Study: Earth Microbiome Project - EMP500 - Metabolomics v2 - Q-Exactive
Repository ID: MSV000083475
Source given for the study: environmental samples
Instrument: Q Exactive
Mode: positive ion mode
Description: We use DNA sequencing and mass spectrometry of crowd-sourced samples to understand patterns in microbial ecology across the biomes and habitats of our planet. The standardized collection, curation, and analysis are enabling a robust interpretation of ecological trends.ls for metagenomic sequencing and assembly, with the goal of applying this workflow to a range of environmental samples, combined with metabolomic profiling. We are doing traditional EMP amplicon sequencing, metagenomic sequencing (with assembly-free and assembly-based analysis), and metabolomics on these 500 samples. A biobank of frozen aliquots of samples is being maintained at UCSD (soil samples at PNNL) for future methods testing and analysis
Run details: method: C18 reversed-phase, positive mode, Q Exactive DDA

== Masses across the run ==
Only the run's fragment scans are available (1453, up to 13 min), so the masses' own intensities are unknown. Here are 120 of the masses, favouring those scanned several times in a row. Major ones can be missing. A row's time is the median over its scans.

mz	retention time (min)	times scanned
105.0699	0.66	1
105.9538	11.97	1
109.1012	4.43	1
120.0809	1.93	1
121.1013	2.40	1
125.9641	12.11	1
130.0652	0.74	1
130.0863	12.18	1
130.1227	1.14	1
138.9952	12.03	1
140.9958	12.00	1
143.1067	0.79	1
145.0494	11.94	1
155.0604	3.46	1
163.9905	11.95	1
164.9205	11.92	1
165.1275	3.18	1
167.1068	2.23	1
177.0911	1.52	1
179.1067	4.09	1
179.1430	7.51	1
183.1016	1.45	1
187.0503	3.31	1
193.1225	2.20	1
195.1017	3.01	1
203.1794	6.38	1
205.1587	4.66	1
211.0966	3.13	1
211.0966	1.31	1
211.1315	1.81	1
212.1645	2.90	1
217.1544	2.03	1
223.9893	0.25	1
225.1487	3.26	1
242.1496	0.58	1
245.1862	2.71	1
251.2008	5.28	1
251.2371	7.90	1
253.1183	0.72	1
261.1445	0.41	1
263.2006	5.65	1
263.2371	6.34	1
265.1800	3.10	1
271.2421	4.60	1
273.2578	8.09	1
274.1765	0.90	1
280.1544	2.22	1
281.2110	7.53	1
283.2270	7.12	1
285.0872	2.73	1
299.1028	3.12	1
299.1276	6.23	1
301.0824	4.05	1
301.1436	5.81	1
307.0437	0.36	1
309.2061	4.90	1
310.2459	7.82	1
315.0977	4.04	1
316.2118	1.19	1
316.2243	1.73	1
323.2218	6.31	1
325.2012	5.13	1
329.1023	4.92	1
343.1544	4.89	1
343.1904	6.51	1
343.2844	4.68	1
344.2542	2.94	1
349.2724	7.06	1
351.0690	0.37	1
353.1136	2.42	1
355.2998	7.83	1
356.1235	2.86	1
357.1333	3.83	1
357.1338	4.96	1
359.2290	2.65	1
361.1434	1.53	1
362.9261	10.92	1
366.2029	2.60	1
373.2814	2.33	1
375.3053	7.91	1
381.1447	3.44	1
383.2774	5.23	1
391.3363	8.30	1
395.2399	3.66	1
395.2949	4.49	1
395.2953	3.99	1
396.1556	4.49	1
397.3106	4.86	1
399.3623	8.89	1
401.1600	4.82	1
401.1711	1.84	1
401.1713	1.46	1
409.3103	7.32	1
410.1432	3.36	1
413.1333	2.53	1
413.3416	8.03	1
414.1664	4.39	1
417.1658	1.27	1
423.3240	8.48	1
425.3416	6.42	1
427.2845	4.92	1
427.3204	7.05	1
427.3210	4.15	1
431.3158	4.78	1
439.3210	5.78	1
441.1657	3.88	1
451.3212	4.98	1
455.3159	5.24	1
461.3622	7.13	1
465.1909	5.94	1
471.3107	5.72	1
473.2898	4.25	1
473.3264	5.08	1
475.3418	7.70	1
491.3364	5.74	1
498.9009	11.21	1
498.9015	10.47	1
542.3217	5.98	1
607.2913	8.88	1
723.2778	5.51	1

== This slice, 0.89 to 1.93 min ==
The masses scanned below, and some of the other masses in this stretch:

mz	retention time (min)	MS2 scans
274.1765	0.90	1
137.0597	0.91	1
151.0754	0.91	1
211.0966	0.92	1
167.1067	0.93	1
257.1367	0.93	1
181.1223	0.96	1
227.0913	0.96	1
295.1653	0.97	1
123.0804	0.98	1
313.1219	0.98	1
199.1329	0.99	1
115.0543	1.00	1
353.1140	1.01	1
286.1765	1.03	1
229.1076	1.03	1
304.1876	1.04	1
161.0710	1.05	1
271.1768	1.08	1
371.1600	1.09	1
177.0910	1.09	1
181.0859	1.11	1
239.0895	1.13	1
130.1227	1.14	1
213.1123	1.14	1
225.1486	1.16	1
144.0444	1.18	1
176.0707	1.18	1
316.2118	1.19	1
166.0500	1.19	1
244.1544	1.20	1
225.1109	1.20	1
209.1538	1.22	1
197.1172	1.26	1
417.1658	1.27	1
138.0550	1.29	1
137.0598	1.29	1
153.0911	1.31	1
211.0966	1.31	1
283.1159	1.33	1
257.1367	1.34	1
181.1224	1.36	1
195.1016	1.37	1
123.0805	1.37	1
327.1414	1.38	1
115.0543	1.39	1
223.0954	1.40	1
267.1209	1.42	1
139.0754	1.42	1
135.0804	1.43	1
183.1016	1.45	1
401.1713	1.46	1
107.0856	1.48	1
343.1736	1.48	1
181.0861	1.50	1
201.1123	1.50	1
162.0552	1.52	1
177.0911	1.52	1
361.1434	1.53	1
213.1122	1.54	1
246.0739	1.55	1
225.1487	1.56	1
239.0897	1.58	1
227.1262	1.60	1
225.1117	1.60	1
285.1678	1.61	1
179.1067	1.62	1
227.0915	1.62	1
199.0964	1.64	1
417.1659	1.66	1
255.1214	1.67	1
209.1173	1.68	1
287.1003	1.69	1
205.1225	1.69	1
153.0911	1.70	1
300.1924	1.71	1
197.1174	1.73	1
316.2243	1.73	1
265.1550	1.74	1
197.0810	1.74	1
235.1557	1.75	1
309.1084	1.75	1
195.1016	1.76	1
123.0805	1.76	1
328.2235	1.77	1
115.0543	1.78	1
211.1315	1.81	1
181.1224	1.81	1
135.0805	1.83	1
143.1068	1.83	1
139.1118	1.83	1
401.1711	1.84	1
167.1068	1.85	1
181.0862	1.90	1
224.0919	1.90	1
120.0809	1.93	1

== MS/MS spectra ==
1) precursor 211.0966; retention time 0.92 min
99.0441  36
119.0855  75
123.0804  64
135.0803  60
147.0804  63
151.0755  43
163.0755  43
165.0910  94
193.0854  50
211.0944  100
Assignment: Precursor loses H2O to 193.0854, CH2O2 to 165.0910, C2H4O2 to 151.0755, CH2O2 + H2O to 147.0804. By mass alone: 151.0755 C9H11O2+, 135.0803 C9H11O+, 123.0804 C8H11O+, 119.0855 C9H11+, 99.0441 C5H7O2+.

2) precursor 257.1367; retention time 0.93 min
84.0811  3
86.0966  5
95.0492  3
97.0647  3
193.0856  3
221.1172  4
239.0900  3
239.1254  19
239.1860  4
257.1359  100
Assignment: Precursor loses H2O to 239.1254. By mass alone: 97.0647 C6H9O+, 95.0492 C6H7O+, 86.0966 C5H12N+, 84.0811 C5H10N+. Commonly read as 86.0966 (leucine or isoleucine immonium), though other structures fit.

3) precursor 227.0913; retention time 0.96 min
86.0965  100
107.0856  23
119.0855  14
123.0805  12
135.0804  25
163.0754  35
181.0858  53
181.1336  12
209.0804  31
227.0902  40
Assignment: Precursor loses H2O to 209.0804, CH2O2 to 181.0858, CH2O2 + H2O to 163.0754. By mass alone: 135.0804 C9H11O+, 123.0805 C8H11O+, 119.0855 C9H11+, 107.0856 C8H11+.

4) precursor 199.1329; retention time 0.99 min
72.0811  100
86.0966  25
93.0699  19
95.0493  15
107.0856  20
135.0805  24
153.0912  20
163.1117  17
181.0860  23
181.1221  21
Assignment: Precursor loses H2O to 181.1221, 2 H2O to 163.1117, C2H6O to 153.0912. By mass alone: 153.0912 C9H13O2+, 107.0856 C8H11+, 95.0493 C6H7O+, 93.0699 C7H9+.

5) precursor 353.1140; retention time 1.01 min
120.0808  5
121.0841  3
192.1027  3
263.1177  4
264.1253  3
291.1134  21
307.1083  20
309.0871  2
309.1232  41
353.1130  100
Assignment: Candidate ion formulas, none certain: C19H17N2O5+ 0.77. If right, neutral C19H16N2O5, [M+H]+. If C19H17N2O5+: fragments: 309.1232 C18H17N2O3+, 309.0871 C17H13N2O4+, 307.1083 C18H15N2O3+, 291.1134 C18H15N2O2+, 263.1177 C17H15N2O+, 120.0808 C8H10N+. Precursor loses CO2 to 309.1232, CH2O2 to 307.1083.

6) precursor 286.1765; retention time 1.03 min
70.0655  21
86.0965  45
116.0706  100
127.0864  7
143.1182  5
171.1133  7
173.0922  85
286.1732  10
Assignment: Best ion formula, uncertain: C13H24N3O4+. This ion alone may not settle the call.
Assigned peaks: 70.0655 C4H8N+ | 86.0965 C5H12N+ | 116.0706 C5H10NO2+ | 127.0864 C6H11N2O+ | 143.1182 C7H15N2O+ | 171.1133 C8H15N2O2+ | 173.0922 C7H13N2O3+ | 286.1732 precursor

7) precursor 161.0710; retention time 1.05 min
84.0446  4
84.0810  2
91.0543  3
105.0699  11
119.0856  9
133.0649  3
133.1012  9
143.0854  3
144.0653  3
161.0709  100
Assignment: Likely formula C9H8N2O ([M+H]+, ion C9H9N2O+).

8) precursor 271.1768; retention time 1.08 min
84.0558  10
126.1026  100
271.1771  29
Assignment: Best ion formula, uncertain: C12H23N4O3+.
Assigned peaks: 84.0558 C3H6N3+ | 126.1026 C6H12N3+ | 271.1771 precursor

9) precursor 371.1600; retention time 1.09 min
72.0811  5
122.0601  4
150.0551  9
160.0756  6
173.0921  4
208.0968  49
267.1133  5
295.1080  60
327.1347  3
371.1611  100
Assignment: Best ion formula, uncertain: C20H23N2O5+. This ion alone may not settle the call.
Assigned peaks: 72.0811 C4H10N+ | 122.0601 C7H8NO+ | 150.0551 C8H8NO2+ | 160.0756 C10H10NO+ | 173.0921 C7H13N2O3+ | 208.0968 C11H14NO3+ | 267.1133 C16H15N2O2+ | 295.1080 C17H15N2O3+ | 327.1347 C18H19N2O4+ | 371.1611 precursor

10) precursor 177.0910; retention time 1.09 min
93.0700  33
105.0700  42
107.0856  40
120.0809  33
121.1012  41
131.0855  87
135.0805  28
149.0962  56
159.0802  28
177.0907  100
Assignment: Candidate ion formulas, none certain: C11H13O2+ 0.96. If C11H13O2+: assigned product ions: 159.0802 C11H11O+, 149.0962 C10H13O+, 135.0805 C9H11O+, 131.0855 C10H11+, 107.0856 C8H11+, 105.0700 C8H9+, 93.0700 C7H9+. Precursor loses H2O to 159.0802, CO to 149.0962, C2H2O to 135.0805, CH2O2 to 131.0855.

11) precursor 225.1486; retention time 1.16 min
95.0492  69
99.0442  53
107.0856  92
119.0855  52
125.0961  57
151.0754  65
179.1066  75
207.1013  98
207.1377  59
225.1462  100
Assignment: Likely formula C13H20O3 ([M+H]+, ion C13H21O3+).
Assigned peaks: 95.0492 C6H7O+ | 99.0442 C5H7O2+ | 107.0856 C8H11+ | 119.0855 C9H11+ | 125.0961 C8H13O+ | 151.0754 C9H11O2+ | 179.1066 C11H15O2+ | 207.1377 C13H19O2+ | 225.1462 precursor

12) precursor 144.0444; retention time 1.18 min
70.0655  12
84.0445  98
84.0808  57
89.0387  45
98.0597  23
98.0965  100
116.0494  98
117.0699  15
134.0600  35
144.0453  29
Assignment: Composition C9H6NO+; not identified further.

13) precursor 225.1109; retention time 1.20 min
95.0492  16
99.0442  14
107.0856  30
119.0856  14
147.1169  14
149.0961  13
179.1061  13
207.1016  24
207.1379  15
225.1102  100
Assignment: Precursor loses CH2O2 to 179.1061. By mass alone: 149.0961 C10H13O+, 119.0856 C9H11+, 107.0856 C8H11+, 99.0442 C5H7O2+, 95.0492 C6H7O+.

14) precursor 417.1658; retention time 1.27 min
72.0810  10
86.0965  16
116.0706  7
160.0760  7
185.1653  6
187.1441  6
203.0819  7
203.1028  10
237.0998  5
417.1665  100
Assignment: Candidate ion formulas, none certain: C21H25N2O7+ 0.89. If right, neutral C21H24N2O7, [M+H]+. If C21H25N2O7+: assigned ions: 203.1028 C8H15N2O4+, 203.0819 C11H11N2O2+, 187.1441 C9H19N2O2+, 160.0760 C10H10NO+, 116.0706 C5H10NO2+, 86.0965 C5H12N+, 72.0810 C4H10N+.

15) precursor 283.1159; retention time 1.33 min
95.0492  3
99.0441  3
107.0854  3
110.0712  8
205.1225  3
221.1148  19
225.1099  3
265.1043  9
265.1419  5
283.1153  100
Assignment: Candidate ion formulas, none certain: C10H15N6O4+ 0.41. Precursor loses H2O to 265.1043. By mass alone: 110.0712 C5H8N3+, 107.0854 C8H11+, 99.0441 C5H7O2+, 95.0492 C6H7O+. Commonly read as 110.0712 (histidine immonium), though other structures fit.

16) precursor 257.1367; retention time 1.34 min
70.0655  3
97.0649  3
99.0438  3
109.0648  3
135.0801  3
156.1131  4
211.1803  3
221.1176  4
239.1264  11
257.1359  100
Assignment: Precursor loses H2O to 239.1264. By mass alone: 156.1131 C7H14N3O+, 135.0801 C9H11O+, 109.0648 C7H9O+, 99.0438 C5H7O2+, 97.0649 C6H9O+, 70.0655 C4H8N+. Commonly read as 70.0655 (proline immonium), though other structures fit.

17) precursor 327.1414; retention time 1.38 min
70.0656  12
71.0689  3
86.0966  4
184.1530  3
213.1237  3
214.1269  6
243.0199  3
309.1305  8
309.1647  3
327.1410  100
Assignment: Precursor loses H2O to 309.1305. By mass alone: 86.0966 C5H12N+, 70.0656 C4H8N+. Commonly read as 86.0966 (leucine or isoleucine immonium), 70.0656 (proline immonium), though other structures fit.

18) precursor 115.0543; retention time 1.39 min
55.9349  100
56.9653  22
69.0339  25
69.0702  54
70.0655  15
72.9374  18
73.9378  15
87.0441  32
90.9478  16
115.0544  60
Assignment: Reads as inorganic or metal-containing ion. A better scan would help confirm this.

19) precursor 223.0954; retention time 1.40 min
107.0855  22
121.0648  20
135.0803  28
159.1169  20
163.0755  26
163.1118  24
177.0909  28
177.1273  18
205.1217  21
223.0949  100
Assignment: Precursor loses CH2O2 to 177.0909. By mass alone: 163.1118 C11H15O+, 135.0803 C9H11O+, 121.0648 C8H9O+, 107.0855 C8H11+.

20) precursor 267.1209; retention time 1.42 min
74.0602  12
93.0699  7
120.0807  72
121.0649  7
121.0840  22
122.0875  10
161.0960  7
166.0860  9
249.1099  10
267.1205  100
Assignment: Precursor loses H2O to 249.1099. By mass alone: 121.0649 C8H9O+, 120.0807 C8H10N+, 93.0699 C7H9+, 74.0602 C3H8NO+. Commonly read as 120.0807 (phenylalanine immonium), though other structures fit.

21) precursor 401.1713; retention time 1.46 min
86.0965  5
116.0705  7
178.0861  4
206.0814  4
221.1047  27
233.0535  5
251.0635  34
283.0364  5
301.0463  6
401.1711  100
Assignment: By mass alone: 116.0705 C5H10NO2+, 86.0965 C5H12N+.

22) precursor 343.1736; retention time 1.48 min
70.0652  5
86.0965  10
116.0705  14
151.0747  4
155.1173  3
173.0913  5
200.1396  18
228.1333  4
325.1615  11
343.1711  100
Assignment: By mass alone: 116.0705 C5H10NO2+, 86.0965 C5H12N+, 70.0652 C4H8N+. Commonly read as 86.0965 (leucine or isoleucine immonium), 70.0652 (proline immonium), though other structures fit.

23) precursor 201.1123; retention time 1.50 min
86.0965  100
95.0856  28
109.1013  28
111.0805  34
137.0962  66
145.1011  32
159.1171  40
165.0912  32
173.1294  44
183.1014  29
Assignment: Precursor loses H2O to 183.1014, 2 H2O to 165.0912, CH2O2 + H2O to 137.0962. By mass alone: 137.0962 C9H13O+, 111.0805 C7H11O+, 109.1013 C8H13+, 95.0856 C7H11+.

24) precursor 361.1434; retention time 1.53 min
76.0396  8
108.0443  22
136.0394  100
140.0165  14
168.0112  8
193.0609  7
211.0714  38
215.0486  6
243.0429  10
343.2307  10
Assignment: Candidate ion formulas, none certain: C15H25N2O6S+ 0.09. By mass alone: 108.0443 C6H6NO+, 76.0396 C2H6NO2+.

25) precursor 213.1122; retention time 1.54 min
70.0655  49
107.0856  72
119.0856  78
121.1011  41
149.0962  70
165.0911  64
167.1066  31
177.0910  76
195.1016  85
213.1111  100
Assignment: Precursor loses H2O to 195.1016, 2 H2O to 177.0910, CH2O2 to 167.1066, CH2O2 + H2O to 149.0962. By mass alone: 165.0911 C10H13O2+, 149.0962 C10H13O+, 119.0856 C9H11+, 107.0856 C8H11+, 70.0655 C4H8N+. Commonly read as 70.0655 (proline immonium), though other structures fit.

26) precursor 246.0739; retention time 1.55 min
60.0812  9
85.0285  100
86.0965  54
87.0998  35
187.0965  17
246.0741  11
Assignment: Composition C11H13NNaO4+; not identified further. This ion alone may not settle the call.

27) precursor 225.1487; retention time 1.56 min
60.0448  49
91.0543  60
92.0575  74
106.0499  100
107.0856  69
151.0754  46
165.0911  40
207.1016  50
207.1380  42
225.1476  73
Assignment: Likely formula C13H20O3 ([M+H]+, ion C13H21O3+).
Assigned peaks: 91.0543 C7H7+ | 107.0856 C8H11+ | 151.0754 C9H11O2+ | 165.0911 C10H13O2+ | 207.1380 C13H19O2+ | 225.1476 precursor

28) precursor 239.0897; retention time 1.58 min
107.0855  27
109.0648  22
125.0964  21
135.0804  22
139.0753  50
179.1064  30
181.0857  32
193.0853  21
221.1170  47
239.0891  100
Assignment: Likely formula C10H16O5 ([M+Na]+, ion C10H16NaO5+).
Assigned peaks: 107.0855 C8H11+ | 109.0648 C7H9O+ | 125.0964 C8H13O+ | 135.0804 C9H11O+ | 139.0753 C8H11O2+ | 181.0857 C10H13O3+ | 239.0891 precursor

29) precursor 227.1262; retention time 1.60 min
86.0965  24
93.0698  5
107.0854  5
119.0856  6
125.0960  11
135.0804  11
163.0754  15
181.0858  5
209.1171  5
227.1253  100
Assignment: By mass alone: 135.0804 C9H11O+, 125.0960 C8H13O+, 119.0856 C9H11+, 107.0854 C8H11+, 93.0698 C7H9+, 86.0965 C5H12N+. Commonly read as 86.0965 (leucine or isoleucine immonium), though other structures fit.

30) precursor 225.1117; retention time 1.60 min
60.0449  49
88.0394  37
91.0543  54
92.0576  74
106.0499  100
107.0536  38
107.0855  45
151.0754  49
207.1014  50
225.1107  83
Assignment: Best ion formula, uncertain: C12H17O4+. A better scan would help confirm this.
Assigned peaks: 91.0543 C7H7+ | 107.0855 C8H11+ | 151.0754 C9H11O2+ | 207.1014 C12H15O3+ | 225.1107 precursor

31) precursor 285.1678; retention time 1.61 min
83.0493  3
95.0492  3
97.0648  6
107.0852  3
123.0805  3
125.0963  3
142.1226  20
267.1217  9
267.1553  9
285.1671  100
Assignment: By mass alone: 142.1226 C8H16NO+, 123.0805 C8H11O+, 107.0852 C8H11+, 97.0648 C6H9O+, 95.0492 C6H7O+, 83.0493 C5H7O+.

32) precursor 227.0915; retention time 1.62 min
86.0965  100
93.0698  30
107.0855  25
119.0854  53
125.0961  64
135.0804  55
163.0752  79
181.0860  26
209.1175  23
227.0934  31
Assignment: Precursor loses CH2O2 to 181.0860, CH2O2 + H2O to 163.0752. By mass alone: 135.0804 C9H11O+, 125.0961 C8H13O+, 119.0854 C9H11+, 107.0855 C8H11+, 93.0698 C7H9+.

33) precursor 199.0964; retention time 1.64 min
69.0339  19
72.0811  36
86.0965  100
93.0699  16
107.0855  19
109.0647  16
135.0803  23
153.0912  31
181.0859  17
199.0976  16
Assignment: Precursor loses H2O to 181.0859, CH2O2 to 153.0912, CH2O2 + H2O to 135.0803. By mass alone: 153.0912 C9H13O2+, 135.0803 C9H11O+, 109.0647 C7H9O+, 107.0855 C8H11+, 93.0699 C7H9+, 69.0339 C4H5O+.

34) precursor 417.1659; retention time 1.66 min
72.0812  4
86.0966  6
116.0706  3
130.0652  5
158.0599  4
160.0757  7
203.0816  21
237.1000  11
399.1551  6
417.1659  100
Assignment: Best ion formula, uncertain: C21H25N2O7+.
Assigned peaks: 72.0812 C4H10N+ | 86.0966 C5H12N+ | 116.0706 C5H10NO2+ | 130.0652 C9H8N+ | 158.0599 C10H8NO+ | 160.0757 C10H10NO+ | 203.0816 C11H11N2O2+ | 237.1000 C12H15NO4+• | 399.1551 C21H23N2O6+ | 417.1659 precursor

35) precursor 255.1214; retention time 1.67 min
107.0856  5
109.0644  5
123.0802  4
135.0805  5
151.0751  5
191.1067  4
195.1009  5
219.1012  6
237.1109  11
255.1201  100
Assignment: Precursor loses H2O to 237.1109, 2 H2O to 219.1012, C2H4O2 to 195.1009, C6H10O4 to 109.0644. By mass alone: 135.0805 C9H11O+, 123.0802 C8H11O+, 109.0644 C7H9O+, 107.0856 C8H11+.

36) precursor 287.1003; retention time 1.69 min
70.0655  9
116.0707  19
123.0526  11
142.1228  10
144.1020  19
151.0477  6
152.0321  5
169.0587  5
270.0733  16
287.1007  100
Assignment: [M+Na]+ of C13H16N2O4, probably Phenylacetylglutamine, NC(=O)CCC(NC(=O)Cc1ccccc1)C(=O)O. Likely class: Carboxylic acids and derivatives.
Assigned peaks: 70.0655 C4H8N+ | 116.0707 C5H10NO2+ | 123.0526 C4H8N2NaO+ | 144.1020 C7H14NO2+ | 151.0477 C5H8N2NaO2+ | 152.0321 C5H7NNaO3+ | 169.0587 C5H10N2NaO3+ | 270.0733 C13H13NNaO4+ | 287.1007 precursor
Possible structures for C13H16N2O4 [M+Na]+ (probability): Phenylacetylglutamine, NC(=O)CCC(NC(=O)Cc1ccccc1)C(=O)O: 0.80 | something else: 0.20

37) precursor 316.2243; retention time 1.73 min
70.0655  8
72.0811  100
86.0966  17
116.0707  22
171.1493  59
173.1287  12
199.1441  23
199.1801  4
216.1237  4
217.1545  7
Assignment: Likely CC(C)C(N)C(=O)NC(C(=O)NC(C(=O)O)C(C)C)C(C)C or a close isomer (C15H29N3O4, [M+H]+). Likely class: Polypeptides.
Assigned peaks: 70.0655 C4H8N+ | 72.0811 C4H10N+ | 86.0966 C5H12N+ | 116.0707 C5H10NO2+ | 171.1493 C9H19N2O+ | 173.1287 C8H17N2O2+ | 199.1441 C10H19N2O2+ | 199.1801 C11H23N2O+ | 216.1237 C10H18NO4+ | 217.1545 C10H21N2O3+

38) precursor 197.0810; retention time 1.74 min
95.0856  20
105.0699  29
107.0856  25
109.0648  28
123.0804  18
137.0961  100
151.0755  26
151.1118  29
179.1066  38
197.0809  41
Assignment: Tentatively Cantharidin, CC12C(=O)OC(=O)C1(C)C1CCC2O1 or a related isomer (C10H12O4, [M+H]+).
Assigned peaks: 95.0856 C7H11+ | 105.0699 C8H9+ | 107.0856 C8H11+ | 109.0648 C7H9O+ | 123.0804 C8H11O+ | 151.0755 C9H11O2+ | 197.0809 precursor
Possible structures for C10H12O4 [M+H]+ (probability): Cantharidin, CC12C(=O)OC(=O)C1(C)C1CCC2O1: 0.24 | something else: 0.76

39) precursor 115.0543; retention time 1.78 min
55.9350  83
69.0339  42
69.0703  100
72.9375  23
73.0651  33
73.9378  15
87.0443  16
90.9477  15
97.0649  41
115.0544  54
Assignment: Reads as inorganic or metal-containing ion. A better scan would help confirm this.

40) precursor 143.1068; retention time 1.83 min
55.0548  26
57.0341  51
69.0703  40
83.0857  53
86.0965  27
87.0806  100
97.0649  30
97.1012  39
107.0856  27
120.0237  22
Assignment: Precursor loses 2 H2O to 107.0856, CH2O2 to 97.1012, C2H6O to 97.0649, C2H4O2 to 83.0857. By mass alone: 97.1012 C7H13+, 97.0649 C6H9O+, 87.0806 C5H11O+, 86.0965 C5H12N+, 83.0857 C6H11+, 69.0703 C5H9+. Commonly read as 86.0965 (leucine or isoleucine immonium), though other structures fit.

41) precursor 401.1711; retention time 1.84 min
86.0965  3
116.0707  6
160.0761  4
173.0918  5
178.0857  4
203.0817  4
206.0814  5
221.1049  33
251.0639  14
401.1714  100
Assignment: By mass alone: 173.0918 C7H13N2O3+, 116.0707 C5H10NO2+, 86.0965 C5H12N+.

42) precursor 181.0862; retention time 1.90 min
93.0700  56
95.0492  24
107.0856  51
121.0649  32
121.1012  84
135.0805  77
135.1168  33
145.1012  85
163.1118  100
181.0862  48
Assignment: Composition C10H13O3+; not identified further.
Assigned peaks: 93.0700 C7H9+ | 95.0492 C6H7O+ | 107.0856 C8H11+ | 121.0649 C8H9O+ | 135.0805 C9H11O+ | 181.0862 precursor

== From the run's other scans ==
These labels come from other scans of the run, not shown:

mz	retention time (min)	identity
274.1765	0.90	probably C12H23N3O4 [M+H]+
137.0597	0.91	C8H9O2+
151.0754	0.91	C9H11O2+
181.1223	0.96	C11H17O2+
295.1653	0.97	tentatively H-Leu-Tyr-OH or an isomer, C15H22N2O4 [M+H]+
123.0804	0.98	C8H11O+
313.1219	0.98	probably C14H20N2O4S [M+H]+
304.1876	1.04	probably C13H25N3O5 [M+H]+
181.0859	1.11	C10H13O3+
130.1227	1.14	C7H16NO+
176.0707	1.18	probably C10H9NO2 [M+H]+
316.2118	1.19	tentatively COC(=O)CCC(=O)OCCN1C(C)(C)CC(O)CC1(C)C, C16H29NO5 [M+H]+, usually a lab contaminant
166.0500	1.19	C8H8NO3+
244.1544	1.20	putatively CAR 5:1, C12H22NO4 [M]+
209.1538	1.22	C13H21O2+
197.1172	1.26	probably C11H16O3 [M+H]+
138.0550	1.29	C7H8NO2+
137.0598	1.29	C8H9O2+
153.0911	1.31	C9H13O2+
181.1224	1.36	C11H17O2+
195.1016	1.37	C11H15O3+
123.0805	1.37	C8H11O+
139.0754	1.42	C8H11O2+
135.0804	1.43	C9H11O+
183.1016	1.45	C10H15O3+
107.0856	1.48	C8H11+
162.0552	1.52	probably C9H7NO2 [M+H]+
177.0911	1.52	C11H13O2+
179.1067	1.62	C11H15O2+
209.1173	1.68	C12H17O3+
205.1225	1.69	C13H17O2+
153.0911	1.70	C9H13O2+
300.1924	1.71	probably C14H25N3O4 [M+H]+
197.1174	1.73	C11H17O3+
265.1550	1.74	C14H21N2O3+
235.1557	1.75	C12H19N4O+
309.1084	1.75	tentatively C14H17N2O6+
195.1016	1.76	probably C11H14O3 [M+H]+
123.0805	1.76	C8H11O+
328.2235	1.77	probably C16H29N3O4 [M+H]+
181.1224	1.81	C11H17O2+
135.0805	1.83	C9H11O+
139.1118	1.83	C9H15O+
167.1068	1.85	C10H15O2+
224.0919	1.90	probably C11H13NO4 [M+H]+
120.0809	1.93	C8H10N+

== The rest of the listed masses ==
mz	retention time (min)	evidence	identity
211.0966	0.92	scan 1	not assigned
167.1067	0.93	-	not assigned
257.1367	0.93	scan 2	not assigned
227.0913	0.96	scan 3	not assigned
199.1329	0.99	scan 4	not assigned
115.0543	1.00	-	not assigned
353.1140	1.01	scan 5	not assigned
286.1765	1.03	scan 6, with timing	probably [M+H-H2O]+ of the molecule that gives 304.1876 (C13H25N3O5)
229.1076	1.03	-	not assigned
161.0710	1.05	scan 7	probably C9H8N2O [M+H]+
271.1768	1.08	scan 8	tentatively C12H23N4O3+
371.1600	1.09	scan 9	tentatively C20H23N2O5+
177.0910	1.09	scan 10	not assigned
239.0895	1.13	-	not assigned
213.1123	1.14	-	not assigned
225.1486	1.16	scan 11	probably C13H20O3 [M+H]+
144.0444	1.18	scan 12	probably C9H6NO+
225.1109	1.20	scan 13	not assigned
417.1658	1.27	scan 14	not assigned
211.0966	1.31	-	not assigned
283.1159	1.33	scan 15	not assigned
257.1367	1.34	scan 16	not assigned
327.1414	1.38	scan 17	not assigned
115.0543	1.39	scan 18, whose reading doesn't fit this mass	not assigned
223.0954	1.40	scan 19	not assigned
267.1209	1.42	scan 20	not assigned
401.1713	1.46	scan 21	not assigned
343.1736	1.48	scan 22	not assigned
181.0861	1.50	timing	probably [M+H-2H2O]+ of the molecule that gives 239.0897 (C10H16O5)
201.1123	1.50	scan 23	not assigned
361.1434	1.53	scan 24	not assigned
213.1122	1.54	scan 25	not assigned
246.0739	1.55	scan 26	probably C11H13NNaO4+
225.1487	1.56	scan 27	probably C13H20O3 [M+H]+
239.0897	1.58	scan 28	probably C10H16O5 [M+Na]+
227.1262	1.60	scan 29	not assigned
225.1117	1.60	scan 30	tentatively C12H17O4+
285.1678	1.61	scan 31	not assigned
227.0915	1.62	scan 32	not assigned
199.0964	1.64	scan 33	not assigned
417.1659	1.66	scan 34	tentatively C21H25N2O7+
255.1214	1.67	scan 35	not assigned
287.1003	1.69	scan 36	likely Phenylacetylglutamine, C13H16N2O4 [M+Na]+
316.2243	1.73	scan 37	likely CC(C)C(N)C(=O)NC(C(=O)NC(C(=O)O)C(C)C)C(C)C or an isomer, C15H29N3O4 [M+H]+
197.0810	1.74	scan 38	tentatively Cantharidin or an isomer, C10H12O4 [M+H]+
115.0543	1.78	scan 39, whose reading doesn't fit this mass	not assigned
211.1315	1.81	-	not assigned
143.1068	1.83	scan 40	not assigned
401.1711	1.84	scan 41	not assigned
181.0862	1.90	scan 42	C10H13O3+

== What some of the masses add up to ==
- At 1.04 min, 2 masses probably come from one molecule, C13H25N3O5: 304.1876 [M+H]+ and 286.1765 [M+H-H2O]+.
- At 1.58 min, 2 masses probably come from one molecule, C10H16O5: 239.0897 [M+Na]+ and 181.0861 [M+H-2H2O]+.